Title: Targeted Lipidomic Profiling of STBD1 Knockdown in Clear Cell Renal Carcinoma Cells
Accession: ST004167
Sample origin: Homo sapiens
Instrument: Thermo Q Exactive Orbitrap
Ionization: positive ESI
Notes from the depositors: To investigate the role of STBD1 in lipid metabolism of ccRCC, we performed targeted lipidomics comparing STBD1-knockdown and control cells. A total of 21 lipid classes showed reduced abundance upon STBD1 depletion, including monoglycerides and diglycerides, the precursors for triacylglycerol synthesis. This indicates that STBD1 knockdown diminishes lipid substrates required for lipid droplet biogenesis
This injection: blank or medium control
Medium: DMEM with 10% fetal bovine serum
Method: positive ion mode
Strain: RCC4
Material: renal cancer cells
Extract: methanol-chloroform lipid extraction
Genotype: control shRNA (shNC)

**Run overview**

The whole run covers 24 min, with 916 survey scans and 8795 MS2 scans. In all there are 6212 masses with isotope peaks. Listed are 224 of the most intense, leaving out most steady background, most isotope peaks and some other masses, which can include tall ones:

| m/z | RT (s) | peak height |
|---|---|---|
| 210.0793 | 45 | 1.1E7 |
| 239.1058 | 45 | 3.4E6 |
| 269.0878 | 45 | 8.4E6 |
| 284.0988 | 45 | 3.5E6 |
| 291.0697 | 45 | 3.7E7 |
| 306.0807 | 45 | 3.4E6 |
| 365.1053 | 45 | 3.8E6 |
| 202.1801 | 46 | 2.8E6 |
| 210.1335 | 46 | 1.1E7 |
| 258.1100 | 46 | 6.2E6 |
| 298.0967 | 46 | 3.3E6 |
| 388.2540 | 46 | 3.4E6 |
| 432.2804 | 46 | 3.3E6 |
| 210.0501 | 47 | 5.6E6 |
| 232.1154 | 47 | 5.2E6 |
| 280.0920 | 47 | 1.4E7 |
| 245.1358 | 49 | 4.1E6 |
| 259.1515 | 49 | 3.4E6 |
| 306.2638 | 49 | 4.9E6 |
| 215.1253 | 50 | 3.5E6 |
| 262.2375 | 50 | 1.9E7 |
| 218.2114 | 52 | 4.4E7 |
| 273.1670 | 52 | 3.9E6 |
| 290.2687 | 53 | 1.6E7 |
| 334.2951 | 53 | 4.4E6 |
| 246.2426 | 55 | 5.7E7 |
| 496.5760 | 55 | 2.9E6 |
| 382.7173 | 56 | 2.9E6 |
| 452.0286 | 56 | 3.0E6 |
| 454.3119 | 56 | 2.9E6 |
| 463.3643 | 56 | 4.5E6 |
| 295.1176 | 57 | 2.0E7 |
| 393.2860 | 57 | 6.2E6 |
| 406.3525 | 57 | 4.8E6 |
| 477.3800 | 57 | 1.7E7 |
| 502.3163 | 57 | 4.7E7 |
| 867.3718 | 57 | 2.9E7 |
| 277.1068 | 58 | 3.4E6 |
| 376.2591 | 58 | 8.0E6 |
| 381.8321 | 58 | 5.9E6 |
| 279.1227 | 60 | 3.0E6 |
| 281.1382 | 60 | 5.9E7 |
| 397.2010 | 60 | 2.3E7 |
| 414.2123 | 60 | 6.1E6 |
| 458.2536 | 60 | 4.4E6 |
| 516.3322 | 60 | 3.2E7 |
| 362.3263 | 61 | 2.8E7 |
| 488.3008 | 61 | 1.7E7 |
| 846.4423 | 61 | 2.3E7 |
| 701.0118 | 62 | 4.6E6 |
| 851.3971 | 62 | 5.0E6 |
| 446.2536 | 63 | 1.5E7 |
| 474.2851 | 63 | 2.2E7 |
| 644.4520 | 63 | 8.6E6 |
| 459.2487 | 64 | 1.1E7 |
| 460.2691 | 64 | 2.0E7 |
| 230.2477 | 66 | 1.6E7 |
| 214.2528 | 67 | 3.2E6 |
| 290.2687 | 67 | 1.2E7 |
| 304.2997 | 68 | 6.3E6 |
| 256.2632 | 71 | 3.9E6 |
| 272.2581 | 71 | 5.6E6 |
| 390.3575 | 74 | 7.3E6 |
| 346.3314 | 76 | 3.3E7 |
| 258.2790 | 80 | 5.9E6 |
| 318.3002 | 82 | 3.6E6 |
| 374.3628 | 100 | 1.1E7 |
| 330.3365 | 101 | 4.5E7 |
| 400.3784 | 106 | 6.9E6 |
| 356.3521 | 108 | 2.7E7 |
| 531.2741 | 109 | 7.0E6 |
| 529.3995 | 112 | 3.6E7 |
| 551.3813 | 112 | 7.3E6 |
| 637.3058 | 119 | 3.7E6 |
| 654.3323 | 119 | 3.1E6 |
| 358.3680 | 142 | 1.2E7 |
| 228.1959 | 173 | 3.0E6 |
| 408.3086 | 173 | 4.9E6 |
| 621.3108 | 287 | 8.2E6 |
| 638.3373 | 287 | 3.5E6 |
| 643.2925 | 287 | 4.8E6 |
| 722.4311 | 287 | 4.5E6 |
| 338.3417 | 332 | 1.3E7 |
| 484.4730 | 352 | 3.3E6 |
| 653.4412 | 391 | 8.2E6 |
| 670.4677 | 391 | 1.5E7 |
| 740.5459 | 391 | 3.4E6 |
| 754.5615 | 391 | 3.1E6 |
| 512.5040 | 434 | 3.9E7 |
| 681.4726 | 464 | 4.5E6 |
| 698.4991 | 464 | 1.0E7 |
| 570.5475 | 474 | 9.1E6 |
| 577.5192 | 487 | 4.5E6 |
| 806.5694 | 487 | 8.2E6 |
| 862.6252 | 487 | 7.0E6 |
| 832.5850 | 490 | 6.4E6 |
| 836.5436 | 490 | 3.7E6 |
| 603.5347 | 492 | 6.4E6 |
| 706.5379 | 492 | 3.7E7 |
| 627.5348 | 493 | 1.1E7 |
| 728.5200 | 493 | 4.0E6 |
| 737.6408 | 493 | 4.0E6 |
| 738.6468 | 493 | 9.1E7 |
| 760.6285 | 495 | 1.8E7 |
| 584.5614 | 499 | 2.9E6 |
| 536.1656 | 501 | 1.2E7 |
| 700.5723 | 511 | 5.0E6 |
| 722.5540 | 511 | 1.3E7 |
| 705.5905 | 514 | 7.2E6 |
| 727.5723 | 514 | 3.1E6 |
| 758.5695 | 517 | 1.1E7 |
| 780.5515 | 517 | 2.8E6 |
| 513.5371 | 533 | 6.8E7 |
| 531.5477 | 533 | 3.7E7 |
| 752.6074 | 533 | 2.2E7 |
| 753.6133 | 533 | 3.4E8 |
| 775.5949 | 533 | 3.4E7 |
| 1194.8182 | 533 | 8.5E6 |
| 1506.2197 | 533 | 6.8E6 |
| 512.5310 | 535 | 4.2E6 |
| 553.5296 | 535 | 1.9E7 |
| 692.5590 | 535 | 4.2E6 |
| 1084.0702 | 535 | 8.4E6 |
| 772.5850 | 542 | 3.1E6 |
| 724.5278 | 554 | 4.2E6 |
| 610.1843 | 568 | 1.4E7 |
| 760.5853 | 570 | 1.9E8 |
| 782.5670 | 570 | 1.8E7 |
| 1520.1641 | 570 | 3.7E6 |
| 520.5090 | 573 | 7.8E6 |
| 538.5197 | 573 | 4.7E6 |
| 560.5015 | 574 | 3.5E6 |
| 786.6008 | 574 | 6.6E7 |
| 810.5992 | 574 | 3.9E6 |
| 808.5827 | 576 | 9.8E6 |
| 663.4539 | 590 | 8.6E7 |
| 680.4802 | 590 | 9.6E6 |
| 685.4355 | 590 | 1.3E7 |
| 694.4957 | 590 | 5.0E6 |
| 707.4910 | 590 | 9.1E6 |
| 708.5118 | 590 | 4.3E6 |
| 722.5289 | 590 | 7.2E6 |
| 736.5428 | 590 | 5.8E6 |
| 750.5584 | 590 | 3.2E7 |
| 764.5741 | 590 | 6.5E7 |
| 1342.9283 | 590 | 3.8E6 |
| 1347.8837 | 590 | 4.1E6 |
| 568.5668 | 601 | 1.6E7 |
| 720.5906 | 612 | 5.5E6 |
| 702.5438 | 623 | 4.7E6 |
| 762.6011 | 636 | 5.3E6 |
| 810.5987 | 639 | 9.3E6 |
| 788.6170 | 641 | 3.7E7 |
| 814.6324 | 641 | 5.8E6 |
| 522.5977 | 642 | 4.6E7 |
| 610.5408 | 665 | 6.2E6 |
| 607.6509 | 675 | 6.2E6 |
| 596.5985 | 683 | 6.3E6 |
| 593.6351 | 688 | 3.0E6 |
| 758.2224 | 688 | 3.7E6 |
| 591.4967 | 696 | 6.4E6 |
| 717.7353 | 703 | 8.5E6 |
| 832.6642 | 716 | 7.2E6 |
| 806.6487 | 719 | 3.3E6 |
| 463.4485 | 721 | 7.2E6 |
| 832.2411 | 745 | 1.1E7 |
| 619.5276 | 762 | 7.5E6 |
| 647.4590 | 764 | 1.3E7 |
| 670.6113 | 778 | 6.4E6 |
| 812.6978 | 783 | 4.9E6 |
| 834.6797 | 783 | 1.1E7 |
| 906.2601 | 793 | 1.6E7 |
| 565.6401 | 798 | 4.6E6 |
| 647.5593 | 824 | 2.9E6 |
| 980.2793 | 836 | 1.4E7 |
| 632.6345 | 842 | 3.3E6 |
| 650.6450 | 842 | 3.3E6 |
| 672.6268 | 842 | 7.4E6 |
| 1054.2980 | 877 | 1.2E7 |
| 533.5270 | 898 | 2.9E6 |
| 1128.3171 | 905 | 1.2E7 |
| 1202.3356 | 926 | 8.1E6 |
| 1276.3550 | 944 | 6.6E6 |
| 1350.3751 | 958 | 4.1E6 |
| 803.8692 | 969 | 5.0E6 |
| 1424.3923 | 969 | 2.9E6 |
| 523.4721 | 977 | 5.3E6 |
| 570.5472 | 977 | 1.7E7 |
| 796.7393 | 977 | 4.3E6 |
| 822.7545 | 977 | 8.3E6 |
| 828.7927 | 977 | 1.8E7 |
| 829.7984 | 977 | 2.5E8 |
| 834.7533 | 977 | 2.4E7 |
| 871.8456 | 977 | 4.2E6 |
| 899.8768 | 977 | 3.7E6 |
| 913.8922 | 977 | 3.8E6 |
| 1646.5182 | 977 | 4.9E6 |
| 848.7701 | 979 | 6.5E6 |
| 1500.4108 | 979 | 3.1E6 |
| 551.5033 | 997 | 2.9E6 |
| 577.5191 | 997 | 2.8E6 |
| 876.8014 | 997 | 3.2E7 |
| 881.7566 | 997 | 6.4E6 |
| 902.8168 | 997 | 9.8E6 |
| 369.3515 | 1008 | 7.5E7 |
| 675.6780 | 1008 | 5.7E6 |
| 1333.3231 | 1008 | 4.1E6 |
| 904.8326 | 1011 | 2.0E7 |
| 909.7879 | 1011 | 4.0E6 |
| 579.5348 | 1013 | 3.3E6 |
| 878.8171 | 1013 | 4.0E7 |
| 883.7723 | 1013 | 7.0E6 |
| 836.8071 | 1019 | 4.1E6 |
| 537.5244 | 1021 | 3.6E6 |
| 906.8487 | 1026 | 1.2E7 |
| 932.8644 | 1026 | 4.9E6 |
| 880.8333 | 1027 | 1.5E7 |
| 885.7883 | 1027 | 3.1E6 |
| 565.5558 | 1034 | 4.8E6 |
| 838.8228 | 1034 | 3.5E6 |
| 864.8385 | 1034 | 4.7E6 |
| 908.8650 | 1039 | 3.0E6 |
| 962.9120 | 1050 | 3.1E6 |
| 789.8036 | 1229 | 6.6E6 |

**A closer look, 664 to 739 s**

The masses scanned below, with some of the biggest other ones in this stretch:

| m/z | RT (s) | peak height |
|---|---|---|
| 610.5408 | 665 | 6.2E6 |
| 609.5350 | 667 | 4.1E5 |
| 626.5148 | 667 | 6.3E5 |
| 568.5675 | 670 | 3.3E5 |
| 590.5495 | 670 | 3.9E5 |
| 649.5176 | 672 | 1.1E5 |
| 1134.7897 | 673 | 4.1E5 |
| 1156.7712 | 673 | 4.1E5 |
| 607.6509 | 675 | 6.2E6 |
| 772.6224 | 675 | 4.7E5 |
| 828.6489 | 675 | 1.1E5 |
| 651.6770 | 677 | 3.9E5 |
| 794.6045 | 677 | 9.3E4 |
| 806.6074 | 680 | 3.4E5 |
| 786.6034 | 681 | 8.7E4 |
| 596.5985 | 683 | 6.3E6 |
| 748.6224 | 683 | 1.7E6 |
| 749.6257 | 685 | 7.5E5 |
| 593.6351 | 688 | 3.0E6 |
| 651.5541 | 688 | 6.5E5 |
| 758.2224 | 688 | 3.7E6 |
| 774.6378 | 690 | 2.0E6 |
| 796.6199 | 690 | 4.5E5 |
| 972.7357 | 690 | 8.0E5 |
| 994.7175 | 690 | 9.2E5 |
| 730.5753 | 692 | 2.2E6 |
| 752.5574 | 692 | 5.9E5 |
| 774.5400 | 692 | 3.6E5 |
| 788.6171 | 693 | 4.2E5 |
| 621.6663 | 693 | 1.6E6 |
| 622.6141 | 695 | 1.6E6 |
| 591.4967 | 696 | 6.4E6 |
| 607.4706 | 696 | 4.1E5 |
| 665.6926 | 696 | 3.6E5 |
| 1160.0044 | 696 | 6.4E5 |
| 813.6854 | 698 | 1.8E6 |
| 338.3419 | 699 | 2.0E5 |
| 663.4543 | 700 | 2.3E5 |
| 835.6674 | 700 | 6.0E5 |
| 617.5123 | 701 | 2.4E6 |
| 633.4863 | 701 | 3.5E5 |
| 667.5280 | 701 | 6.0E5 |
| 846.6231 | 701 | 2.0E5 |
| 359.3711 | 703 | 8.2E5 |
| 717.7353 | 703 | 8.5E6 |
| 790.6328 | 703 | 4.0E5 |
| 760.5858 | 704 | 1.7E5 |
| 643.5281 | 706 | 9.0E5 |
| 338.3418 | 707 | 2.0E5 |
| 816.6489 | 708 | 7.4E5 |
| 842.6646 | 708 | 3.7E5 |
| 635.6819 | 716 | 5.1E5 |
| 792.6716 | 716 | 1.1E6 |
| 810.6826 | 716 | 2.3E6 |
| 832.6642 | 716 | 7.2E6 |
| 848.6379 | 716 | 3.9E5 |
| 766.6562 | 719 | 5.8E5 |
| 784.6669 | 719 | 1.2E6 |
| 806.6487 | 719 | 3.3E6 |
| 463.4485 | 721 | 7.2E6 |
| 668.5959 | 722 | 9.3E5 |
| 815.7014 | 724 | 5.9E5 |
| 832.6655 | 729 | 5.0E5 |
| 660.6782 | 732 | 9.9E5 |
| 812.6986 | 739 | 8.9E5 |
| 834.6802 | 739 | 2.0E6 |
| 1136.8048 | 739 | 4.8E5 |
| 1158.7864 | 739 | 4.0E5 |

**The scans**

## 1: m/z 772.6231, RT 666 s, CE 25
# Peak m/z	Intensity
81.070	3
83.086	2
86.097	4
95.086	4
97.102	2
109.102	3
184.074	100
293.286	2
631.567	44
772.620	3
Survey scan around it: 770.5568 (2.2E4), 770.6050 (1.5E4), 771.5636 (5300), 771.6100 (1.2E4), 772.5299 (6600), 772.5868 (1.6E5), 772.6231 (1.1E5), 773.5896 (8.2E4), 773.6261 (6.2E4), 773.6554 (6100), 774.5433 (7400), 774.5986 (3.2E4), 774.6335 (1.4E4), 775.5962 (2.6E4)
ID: Lipid PC O-36:2 (C44H86NO7P, [M+H]+); chains and positions are not fixed. Estimated probability 0.96.

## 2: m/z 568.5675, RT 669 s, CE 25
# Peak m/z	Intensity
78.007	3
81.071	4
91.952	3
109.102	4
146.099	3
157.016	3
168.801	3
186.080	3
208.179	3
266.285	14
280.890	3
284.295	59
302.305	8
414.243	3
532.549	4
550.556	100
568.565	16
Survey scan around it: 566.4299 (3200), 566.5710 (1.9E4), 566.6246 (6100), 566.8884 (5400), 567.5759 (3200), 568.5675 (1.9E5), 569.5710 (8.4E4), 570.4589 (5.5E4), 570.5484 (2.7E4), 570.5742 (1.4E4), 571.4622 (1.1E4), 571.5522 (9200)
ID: [M+H]+ of Cer 36:0;O2, C36H73NO3; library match, given at the level the spectrum supports.

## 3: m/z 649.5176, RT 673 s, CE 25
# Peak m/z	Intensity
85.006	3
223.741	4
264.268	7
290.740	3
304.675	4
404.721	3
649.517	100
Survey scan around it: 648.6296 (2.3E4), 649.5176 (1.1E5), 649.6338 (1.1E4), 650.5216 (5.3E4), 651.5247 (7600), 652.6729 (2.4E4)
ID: Reads as inorganic or metal-containing ion. Estimated probability 0.65.

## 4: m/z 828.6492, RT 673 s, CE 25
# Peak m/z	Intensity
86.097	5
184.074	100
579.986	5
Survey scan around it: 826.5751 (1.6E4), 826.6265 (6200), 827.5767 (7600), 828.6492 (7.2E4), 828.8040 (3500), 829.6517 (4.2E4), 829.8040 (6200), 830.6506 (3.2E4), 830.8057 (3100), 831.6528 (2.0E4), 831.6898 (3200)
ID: Ion formula probably C47H91NO8P+. Estimated probability 0.80.

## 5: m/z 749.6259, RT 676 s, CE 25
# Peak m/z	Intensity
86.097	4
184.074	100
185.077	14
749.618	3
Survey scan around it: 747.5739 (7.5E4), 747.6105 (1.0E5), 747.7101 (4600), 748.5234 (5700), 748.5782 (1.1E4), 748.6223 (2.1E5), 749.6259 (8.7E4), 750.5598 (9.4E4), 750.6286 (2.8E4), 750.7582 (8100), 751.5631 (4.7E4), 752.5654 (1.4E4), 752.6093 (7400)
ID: Likely the lipid PC O-34:0 (C42H86NO7P, [M+H]+). What was isolated is the M+1 isotope of that ion. Estimated probability 0.83.

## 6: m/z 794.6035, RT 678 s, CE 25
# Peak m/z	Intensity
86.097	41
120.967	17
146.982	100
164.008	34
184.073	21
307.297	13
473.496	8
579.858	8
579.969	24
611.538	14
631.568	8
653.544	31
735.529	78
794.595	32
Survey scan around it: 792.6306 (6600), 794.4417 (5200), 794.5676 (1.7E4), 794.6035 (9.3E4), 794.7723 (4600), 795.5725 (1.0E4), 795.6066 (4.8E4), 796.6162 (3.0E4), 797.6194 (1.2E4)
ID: This mass peaks at the same time as that of scan 1, and the two masses fit one molecule, C44H86NO7P, as [M+H]+ there and [M+Na]+ here. Lipid PC O-36:2 (C44H86NO7P, [M+Na]+); chains and positions are not fixed. This ion alone may not settle the call. Estimated probability 0.92.

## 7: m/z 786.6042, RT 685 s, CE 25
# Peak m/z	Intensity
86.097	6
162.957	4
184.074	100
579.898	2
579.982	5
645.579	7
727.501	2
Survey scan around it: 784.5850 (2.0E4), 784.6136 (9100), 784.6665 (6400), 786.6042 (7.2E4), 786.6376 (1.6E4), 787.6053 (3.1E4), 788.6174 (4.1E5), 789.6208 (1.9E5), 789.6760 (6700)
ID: The ion is C44H85NO8P+. Estimated probability 1.00.

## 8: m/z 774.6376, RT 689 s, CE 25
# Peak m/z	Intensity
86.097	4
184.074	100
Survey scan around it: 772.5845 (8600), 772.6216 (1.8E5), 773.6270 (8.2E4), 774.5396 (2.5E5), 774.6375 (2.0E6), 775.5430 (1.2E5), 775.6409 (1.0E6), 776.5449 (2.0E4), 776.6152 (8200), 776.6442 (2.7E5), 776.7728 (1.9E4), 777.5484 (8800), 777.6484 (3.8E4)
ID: C44H89NO7P+; most likely C44H88NO7P as [M+H]+. No structure assigned. Estimated probability 0.97. Likely class: Glycerophospholipids.

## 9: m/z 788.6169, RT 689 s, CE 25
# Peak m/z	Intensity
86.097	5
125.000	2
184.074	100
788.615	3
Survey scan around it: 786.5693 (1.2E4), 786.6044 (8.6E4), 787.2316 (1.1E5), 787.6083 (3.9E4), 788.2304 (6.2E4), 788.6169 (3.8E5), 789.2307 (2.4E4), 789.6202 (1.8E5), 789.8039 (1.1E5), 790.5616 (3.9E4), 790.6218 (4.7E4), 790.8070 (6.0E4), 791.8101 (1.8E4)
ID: Lipid PC 36:1 (C44H86NO8P, [M+H]+); chains and positions are not fixed. Estimated probability 0.95.

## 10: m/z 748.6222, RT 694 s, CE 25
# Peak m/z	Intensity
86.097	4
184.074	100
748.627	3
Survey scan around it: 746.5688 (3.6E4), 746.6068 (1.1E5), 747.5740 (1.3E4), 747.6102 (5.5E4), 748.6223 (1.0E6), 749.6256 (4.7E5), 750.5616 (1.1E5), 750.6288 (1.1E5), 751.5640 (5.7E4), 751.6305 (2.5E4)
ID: C42H87NO7P+; most likely C42H86NO7P as [M+H]+. No structure assigned. Estimated probability 1.00.

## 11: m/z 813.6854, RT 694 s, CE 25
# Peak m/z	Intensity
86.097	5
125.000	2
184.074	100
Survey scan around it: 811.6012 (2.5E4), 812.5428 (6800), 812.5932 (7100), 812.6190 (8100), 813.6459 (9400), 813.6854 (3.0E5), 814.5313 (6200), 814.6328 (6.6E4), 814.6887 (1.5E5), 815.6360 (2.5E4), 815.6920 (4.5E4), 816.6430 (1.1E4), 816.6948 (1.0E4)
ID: Lipid SM 42:2;O2 (C47H93N2O6P, [M+H]+); chains and positions are not fixed. Estimated probability 0.97.

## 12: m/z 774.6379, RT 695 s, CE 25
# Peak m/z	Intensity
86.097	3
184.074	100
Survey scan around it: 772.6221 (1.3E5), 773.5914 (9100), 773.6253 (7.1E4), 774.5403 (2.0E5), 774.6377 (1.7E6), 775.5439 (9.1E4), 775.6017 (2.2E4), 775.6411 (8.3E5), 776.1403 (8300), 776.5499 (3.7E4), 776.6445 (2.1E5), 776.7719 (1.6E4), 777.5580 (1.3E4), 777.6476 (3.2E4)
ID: Lipid PC O-36:1 (C44H88NO7P, [M+H]+); chains and positions are not fixed. Estimated probability 0.99.

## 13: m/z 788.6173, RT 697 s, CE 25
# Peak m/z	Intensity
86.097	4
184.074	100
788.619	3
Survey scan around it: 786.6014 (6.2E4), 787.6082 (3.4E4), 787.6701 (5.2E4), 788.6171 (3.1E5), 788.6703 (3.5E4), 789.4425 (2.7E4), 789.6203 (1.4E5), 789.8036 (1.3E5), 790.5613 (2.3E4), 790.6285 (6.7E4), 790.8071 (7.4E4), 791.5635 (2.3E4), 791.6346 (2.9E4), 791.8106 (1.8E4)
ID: Lipid PC 36:1 (C44H86NO8P, [M+H]+); chains and positions are not fixed. Estimated probability 0.95.

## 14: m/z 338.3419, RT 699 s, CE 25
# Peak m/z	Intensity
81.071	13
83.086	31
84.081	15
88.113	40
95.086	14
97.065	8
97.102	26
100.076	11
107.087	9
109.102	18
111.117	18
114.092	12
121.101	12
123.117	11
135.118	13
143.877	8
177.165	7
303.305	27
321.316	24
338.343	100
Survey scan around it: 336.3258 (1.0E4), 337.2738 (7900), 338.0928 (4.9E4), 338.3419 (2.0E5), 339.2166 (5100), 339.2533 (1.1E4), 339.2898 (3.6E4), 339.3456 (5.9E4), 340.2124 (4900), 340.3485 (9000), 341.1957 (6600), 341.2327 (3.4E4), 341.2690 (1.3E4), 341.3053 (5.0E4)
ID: The ion is C22H44NO+. Estimated probability 1.00.

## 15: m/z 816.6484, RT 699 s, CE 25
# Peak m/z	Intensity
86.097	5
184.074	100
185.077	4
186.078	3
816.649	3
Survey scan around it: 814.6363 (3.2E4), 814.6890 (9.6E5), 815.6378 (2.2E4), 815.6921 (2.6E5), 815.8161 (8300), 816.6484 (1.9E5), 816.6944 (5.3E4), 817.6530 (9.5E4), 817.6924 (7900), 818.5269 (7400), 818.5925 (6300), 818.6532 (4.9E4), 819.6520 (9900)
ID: Fragments are those of a phosphatidylcholine. Mass fits PC 38:1, C46H90NO8P, as [M+H]+.

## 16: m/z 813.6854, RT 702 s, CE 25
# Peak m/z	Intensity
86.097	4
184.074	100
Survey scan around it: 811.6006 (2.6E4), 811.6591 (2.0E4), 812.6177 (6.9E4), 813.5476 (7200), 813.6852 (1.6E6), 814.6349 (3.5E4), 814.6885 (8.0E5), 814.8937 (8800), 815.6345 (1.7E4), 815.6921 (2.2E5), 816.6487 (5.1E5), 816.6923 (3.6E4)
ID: C47H94N2O6P+; most likely C47H93N2O6P as [M+H]+. No structure assigned. Estimated probability 0.99.

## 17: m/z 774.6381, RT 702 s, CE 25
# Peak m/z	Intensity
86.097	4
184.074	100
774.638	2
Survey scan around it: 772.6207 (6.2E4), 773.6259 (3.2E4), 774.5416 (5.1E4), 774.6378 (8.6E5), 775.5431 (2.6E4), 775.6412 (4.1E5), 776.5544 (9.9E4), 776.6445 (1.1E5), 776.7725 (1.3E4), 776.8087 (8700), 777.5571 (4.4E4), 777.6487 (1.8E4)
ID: Lipid PC O-36:1 (C44H88NO7P, [M+H]+); chains and positions are not fixed. Estimated probability 0.99.

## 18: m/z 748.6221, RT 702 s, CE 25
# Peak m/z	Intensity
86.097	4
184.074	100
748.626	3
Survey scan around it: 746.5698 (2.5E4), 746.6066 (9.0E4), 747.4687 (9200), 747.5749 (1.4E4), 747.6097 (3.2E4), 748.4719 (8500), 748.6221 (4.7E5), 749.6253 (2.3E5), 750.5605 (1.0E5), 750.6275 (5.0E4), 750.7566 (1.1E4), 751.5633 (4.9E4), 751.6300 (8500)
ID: Lipid PC O-34:0 (C42H86NO7P, [M+H]+); chains and positions are not fixed. Estimated probability 0.98.

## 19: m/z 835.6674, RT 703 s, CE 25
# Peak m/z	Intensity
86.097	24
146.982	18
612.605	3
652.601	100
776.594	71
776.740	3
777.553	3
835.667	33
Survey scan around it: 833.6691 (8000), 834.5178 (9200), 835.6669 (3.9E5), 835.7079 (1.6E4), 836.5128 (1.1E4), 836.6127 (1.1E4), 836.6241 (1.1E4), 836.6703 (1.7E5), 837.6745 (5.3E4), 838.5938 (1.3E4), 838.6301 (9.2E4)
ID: Comes out with scan 11, and the two masses fit one molecule, C47H93N2O6P, as [M+H]+ there and [M+Na]+ here. Lipid SM 42:2;O2 (C47H93N2O6P, [M+Na]+); chains and positions are not fixed. Estimated probability 0.96.

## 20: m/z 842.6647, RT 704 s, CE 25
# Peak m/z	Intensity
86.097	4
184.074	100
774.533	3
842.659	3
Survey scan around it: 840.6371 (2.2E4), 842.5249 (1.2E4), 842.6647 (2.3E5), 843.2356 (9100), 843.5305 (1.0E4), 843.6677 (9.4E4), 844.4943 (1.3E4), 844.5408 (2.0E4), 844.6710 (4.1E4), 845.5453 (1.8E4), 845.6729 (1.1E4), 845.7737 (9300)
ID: C48H93NO8P+; most likely C48H92NO8P as [M+H]+. No structure assigned. Estimated probability 1.00. Likely class: Glycerophospholipids.

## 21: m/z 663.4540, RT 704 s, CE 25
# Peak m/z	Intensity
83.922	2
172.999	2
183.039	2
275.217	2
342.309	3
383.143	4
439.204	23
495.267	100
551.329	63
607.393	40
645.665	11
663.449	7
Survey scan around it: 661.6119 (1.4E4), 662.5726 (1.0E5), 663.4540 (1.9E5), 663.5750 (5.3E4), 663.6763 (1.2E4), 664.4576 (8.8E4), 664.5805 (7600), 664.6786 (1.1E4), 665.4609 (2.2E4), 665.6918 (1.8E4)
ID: Neutral formula C42H63O4P ([M+H]+); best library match Tris(2,4-di-tert-butylphenyl)phosphate, SMILES CC(C)(C)c1ccc(OP(=O)(Oc2ccc(C(C)(C)C)cc2C(C)(C)C)Oc2ccc(C(C)(C)C)cc2C(C)(C)C)c(C(C)(C)C)c1.

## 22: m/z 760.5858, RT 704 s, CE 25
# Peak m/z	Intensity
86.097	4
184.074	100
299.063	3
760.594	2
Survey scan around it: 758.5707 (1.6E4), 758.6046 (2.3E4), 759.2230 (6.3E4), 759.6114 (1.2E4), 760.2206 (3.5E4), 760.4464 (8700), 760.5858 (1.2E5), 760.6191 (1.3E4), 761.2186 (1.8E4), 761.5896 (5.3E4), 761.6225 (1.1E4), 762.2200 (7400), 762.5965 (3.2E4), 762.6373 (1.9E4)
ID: Level 3: PC 34:1 | C42H82NO8P | [M+H]+. Only the total of carbons and double bonds is known.

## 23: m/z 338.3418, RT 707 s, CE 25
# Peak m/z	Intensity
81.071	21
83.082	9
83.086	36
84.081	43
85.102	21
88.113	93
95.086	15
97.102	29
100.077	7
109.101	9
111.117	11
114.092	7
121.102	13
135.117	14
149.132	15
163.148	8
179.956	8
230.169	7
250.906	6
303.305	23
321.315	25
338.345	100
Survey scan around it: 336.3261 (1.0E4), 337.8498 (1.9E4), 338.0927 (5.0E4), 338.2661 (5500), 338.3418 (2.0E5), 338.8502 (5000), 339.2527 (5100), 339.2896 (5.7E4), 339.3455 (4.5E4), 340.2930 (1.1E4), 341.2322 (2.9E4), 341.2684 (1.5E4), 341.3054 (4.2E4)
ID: The ion is C22H44NO+. Estimated probability 1.00.

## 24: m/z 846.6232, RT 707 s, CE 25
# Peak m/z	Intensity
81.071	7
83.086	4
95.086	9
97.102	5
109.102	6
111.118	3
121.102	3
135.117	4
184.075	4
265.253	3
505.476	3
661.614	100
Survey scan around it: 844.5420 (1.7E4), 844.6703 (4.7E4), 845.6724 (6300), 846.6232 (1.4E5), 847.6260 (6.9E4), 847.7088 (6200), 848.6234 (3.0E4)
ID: phosphatidylserine; PS 40:1; C46H88NO10P; [M+H]+. Only the total of carbons and double bonds is known.

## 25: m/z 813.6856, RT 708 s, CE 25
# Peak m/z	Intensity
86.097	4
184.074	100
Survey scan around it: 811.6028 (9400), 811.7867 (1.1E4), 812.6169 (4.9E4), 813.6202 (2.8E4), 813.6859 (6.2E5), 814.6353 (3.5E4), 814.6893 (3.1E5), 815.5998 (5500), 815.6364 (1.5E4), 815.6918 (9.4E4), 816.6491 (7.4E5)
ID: C47H94N2O6P+; most likely C47H93N2O6P as [M+H]+. No structure assigned. Estimated probability 0.99.

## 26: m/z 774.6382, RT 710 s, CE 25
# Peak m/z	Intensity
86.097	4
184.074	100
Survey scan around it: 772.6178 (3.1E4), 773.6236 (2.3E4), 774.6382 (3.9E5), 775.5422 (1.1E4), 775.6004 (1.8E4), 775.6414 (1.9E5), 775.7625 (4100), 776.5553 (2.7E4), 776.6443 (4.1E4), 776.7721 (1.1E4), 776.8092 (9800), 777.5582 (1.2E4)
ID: Lipid PC O-36:1 (C44H88NO7P, [M+H]+); chains and positions are not fixed. Estimated probability 0.99.

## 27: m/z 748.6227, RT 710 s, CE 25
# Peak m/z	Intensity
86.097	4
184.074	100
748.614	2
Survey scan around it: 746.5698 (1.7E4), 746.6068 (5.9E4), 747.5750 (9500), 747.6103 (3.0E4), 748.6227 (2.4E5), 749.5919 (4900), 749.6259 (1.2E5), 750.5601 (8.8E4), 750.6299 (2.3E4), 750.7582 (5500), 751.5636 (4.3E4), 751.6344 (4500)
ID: [M+H]+ of PC O-34:0, C42H86NO7P (rule-based lipid annotation).

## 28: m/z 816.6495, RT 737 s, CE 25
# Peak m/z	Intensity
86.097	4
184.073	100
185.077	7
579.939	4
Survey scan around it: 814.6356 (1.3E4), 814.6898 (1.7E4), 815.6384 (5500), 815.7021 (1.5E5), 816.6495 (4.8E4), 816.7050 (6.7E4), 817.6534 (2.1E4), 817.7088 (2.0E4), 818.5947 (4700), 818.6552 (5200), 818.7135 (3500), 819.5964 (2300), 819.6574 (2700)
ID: C46H91NO8P+; most likely C46H90NO8P as [M+H]+. No structure assigned. Estimated probability 1.00.

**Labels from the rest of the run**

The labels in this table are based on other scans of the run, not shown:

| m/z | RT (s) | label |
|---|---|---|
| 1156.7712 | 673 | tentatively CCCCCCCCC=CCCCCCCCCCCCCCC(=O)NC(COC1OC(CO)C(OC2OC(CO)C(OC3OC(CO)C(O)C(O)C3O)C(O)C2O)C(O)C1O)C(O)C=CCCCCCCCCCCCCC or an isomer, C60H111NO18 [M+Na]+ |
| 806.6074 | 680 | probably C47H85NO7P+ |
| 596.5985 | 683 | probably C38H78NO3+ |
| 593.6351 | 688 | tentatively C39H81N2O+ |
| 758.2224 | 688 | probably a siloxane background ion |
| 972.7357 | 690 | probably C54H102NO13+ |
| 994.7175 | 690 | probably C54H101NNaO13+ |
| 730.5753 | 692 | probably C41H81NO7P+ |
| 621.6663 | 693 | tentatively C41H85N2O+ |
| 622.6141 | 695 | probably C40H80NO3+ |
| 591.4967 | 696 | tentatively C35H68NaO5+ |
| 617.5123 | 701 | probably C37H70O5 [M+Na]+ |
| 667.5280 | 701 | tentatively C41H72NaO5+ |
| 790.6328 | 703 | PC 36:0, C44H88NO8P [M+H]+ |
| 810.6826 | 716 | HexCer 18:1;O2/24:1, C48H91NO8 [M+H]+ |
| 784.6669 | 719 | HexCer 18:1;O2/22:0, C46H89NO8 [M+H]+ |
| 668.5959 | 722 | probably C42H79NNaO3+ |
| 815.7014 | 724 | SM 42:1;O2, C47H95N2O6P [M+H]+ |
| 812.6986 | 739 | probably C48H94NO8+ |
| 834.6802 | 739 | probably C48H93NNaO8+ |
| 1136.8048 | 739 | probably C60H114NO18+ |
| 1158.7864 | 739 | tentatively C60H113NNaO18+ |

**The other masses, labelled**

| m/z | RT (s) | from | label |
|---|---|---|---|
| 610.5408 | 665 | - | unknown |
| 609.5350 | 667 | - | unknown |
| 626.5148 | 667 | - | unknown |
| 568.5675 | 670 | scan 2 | putatively Cer 36:0;O2, C36H73NO3 [M+H]+ |
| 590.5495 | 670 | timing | probably [M+Na]+ of the molecule that gives 568.5675 (putatively Cer 36:0;O2) |
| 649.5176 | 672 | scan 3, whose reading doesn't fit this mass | unknown |
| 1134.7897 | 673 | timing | probably [M+H]+ of the molecule that gives 1156.7712 (C60H111NO18) |
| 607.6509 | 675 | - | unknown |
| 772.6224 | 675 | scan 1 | PC O-36:2, C44H86NO7P [M+H]+ |
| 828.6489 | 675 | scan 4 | tentatively C47H91NO8P+ |
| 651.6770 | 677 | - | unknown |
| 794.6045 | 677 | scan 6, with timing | probably [M+Na]+ of the molecule that gives 772.6224 (PC O-36:2) |
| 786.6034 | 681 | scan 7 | C44H85NO8P+ |
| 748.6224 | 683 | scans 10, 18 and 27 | PC O-34:0, C42H86NO7P [M+H]+ |
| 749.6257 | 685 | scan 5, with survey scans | probably an isotope peak of 748.6224 |
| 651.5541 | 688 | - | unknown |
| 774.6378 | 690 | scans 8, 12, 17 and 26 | PC O-36:1, C44H88NO7P [M+H]+ |
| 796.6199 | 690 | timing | probably [M+Na]+ of the molecule that gives 774.6378 (PC O-36:1) |
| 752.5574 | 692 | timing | probably [M+Na]+ of the molecule that gives 730.5753 (C41H80NO7P) |
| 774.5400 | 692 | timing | probably [M+2Na-H]+ of the molecule that gives 730.5753 (C41H80NO7P) |
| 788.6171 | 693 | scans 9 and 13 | PC 36:1, C44H86NO8P [M+H]+ |
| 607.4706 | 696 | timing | probably [M+K]+ of the molecule that gives 591.4967 (tentatively C35H68O5) |
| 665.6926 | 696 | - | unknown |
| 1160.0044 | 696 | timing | probably [2M+Na]+ of the molecule that gives 591.4967 (tentatively C35H68O5) |
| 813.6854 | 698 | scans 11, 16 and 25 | SM 42:2;O2, C47H93N2O6P [M+H]+ |
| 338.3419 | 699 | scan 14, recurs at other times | C22H44NO+ (perhaps background, or a peak's tail) |
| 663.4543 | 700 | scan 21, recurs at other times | putatively Tris(2,4-di-tert-butylphenyl)phosphate, C42H63O4P [M+H]+, usually a lab contaminant (perhaps background, or a peak's tail) |
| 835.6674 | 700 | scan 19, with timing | probably [M+Na]+ of the molecule that gives 813.6854 (SM 42:2;O2) |
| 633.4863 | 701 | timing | probably [M+K]+ of the molecule that gives 617.5123 (C37H70O5) |
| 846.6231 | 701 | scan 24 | PS 40:1, C46H88NO10P [M+H]+ |
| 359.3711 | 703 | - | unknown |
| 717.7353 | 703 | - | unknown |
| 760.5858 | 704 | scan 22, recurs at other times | PC 34:1, C42H82NO8P [M+H]+ (perhaps background, or a peak's tail) |
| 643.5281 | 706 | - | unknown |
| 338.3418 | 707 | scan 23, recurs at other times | C22H44NO+ (perhaps background, or a peak's tail) |
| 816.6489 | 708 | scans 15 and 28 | PC 38:1, C46H90NO8P [M+H]+ |
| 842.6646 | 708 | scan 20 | probably C48H92NO8P [M+H]+ |
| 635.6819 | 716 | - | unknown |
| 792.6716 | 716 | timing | probably [M+H-H2O]+ of the molecule that gives 810.6826 (HexCer 18:1;O2/24:1) |
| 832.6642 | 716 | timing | probably [M+Na]+ of the molecule that gives 810.6826 (HexCer 18:1;O2/24:1) |
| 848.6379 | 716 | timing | probably [M+K]+ of the molecule that gives 810.6826 (HexCer 18:1;O2/24:1) |
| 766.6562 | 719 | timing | probably [M+H-H2O]+ of the molecule that gives 784.6669 (HexCer 18:1;O2/22:0) |
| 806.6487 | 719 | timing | probably [M+Na]+ of the molecule that gives 784.6669 (HexCer 18:1;O2/22:0) |
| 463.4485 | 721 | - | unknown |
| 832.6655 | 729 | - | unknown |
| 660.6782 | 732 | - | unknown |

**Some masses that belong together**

- At 670 s, 2 masses probably come from one molecule, putatively Cer 36:0;O2 (C36H73NO3): 568.5675 [M+H]+ and 590.5495 [M+Na]+.
- At 673 s, 2 masses probably come from one molecule, tentatively CCCCCCCCC=CCCCCCCCCCCCCCC(=O)NC(COC1OC(CO)C(OC2OC(CO)C(OC3OC(CO)C(O)C(O)C3O)C(O)C2O)C(O)C1O)C(O)C=CCCCCCCCCCCCCC or an isomer (C60H111NO18): 1156.7712 [M+Na]+ and 1134.7897 [M+H]+.
- At 675 s, 2 masses probably come from one molecule, PC O-36:2 (C44H86NO7P): 772.6224 [M+H]+ and 794.6045 [M+Na]+.
- At 690 s, 2 masses probably come from one molecule, PC O-36:1 (C44H88NO7P): 774.6378 [M+H]+ and 796.6199 [M+Na]+.
- At 692 s, 3 masses probably come from one molecule, C41H80NO7P: 730.5753 [M+H]+, 752.5574 [M+Na]+ and 774.5400 [M+2Na-H]+.
- At 696 s, 3 masses probably come from one molecule, C35H68O5: 591.4967 [M+Na]+, 607.4706 [M+K]+ and 1160.0044 [2M+Na]+.
- At 698 s, 2 masses probably come from one molecule, SM 42:2;O2 (C47H93N2O6P): 813.6854 [M+H]+ and 835.6674 [M+Na]+.
- At 701 s, 2 masses probably come from one molecule, C37H70O5: 617.5123 [M+Na]+ and 633.4863 [M+K]+.
- At 716 s, 4 masses probably come from one molecule, HexCer 18:1;O2/24:1 (C48H91NO8): 810.6826 [M+H]+, 832.6642 [M+Na]+, 848.6379 [M+K]+ and 792.6716 [M+H-H2O]+.
- At 719 s, 3 masses probably come from one molecule, HexCer 18:1;O2/22:0 (C46H89NO8): 784.6669 [M+H]+, 806.6487 [M+Na]+ and 766.6562 [M+H-H2O]+.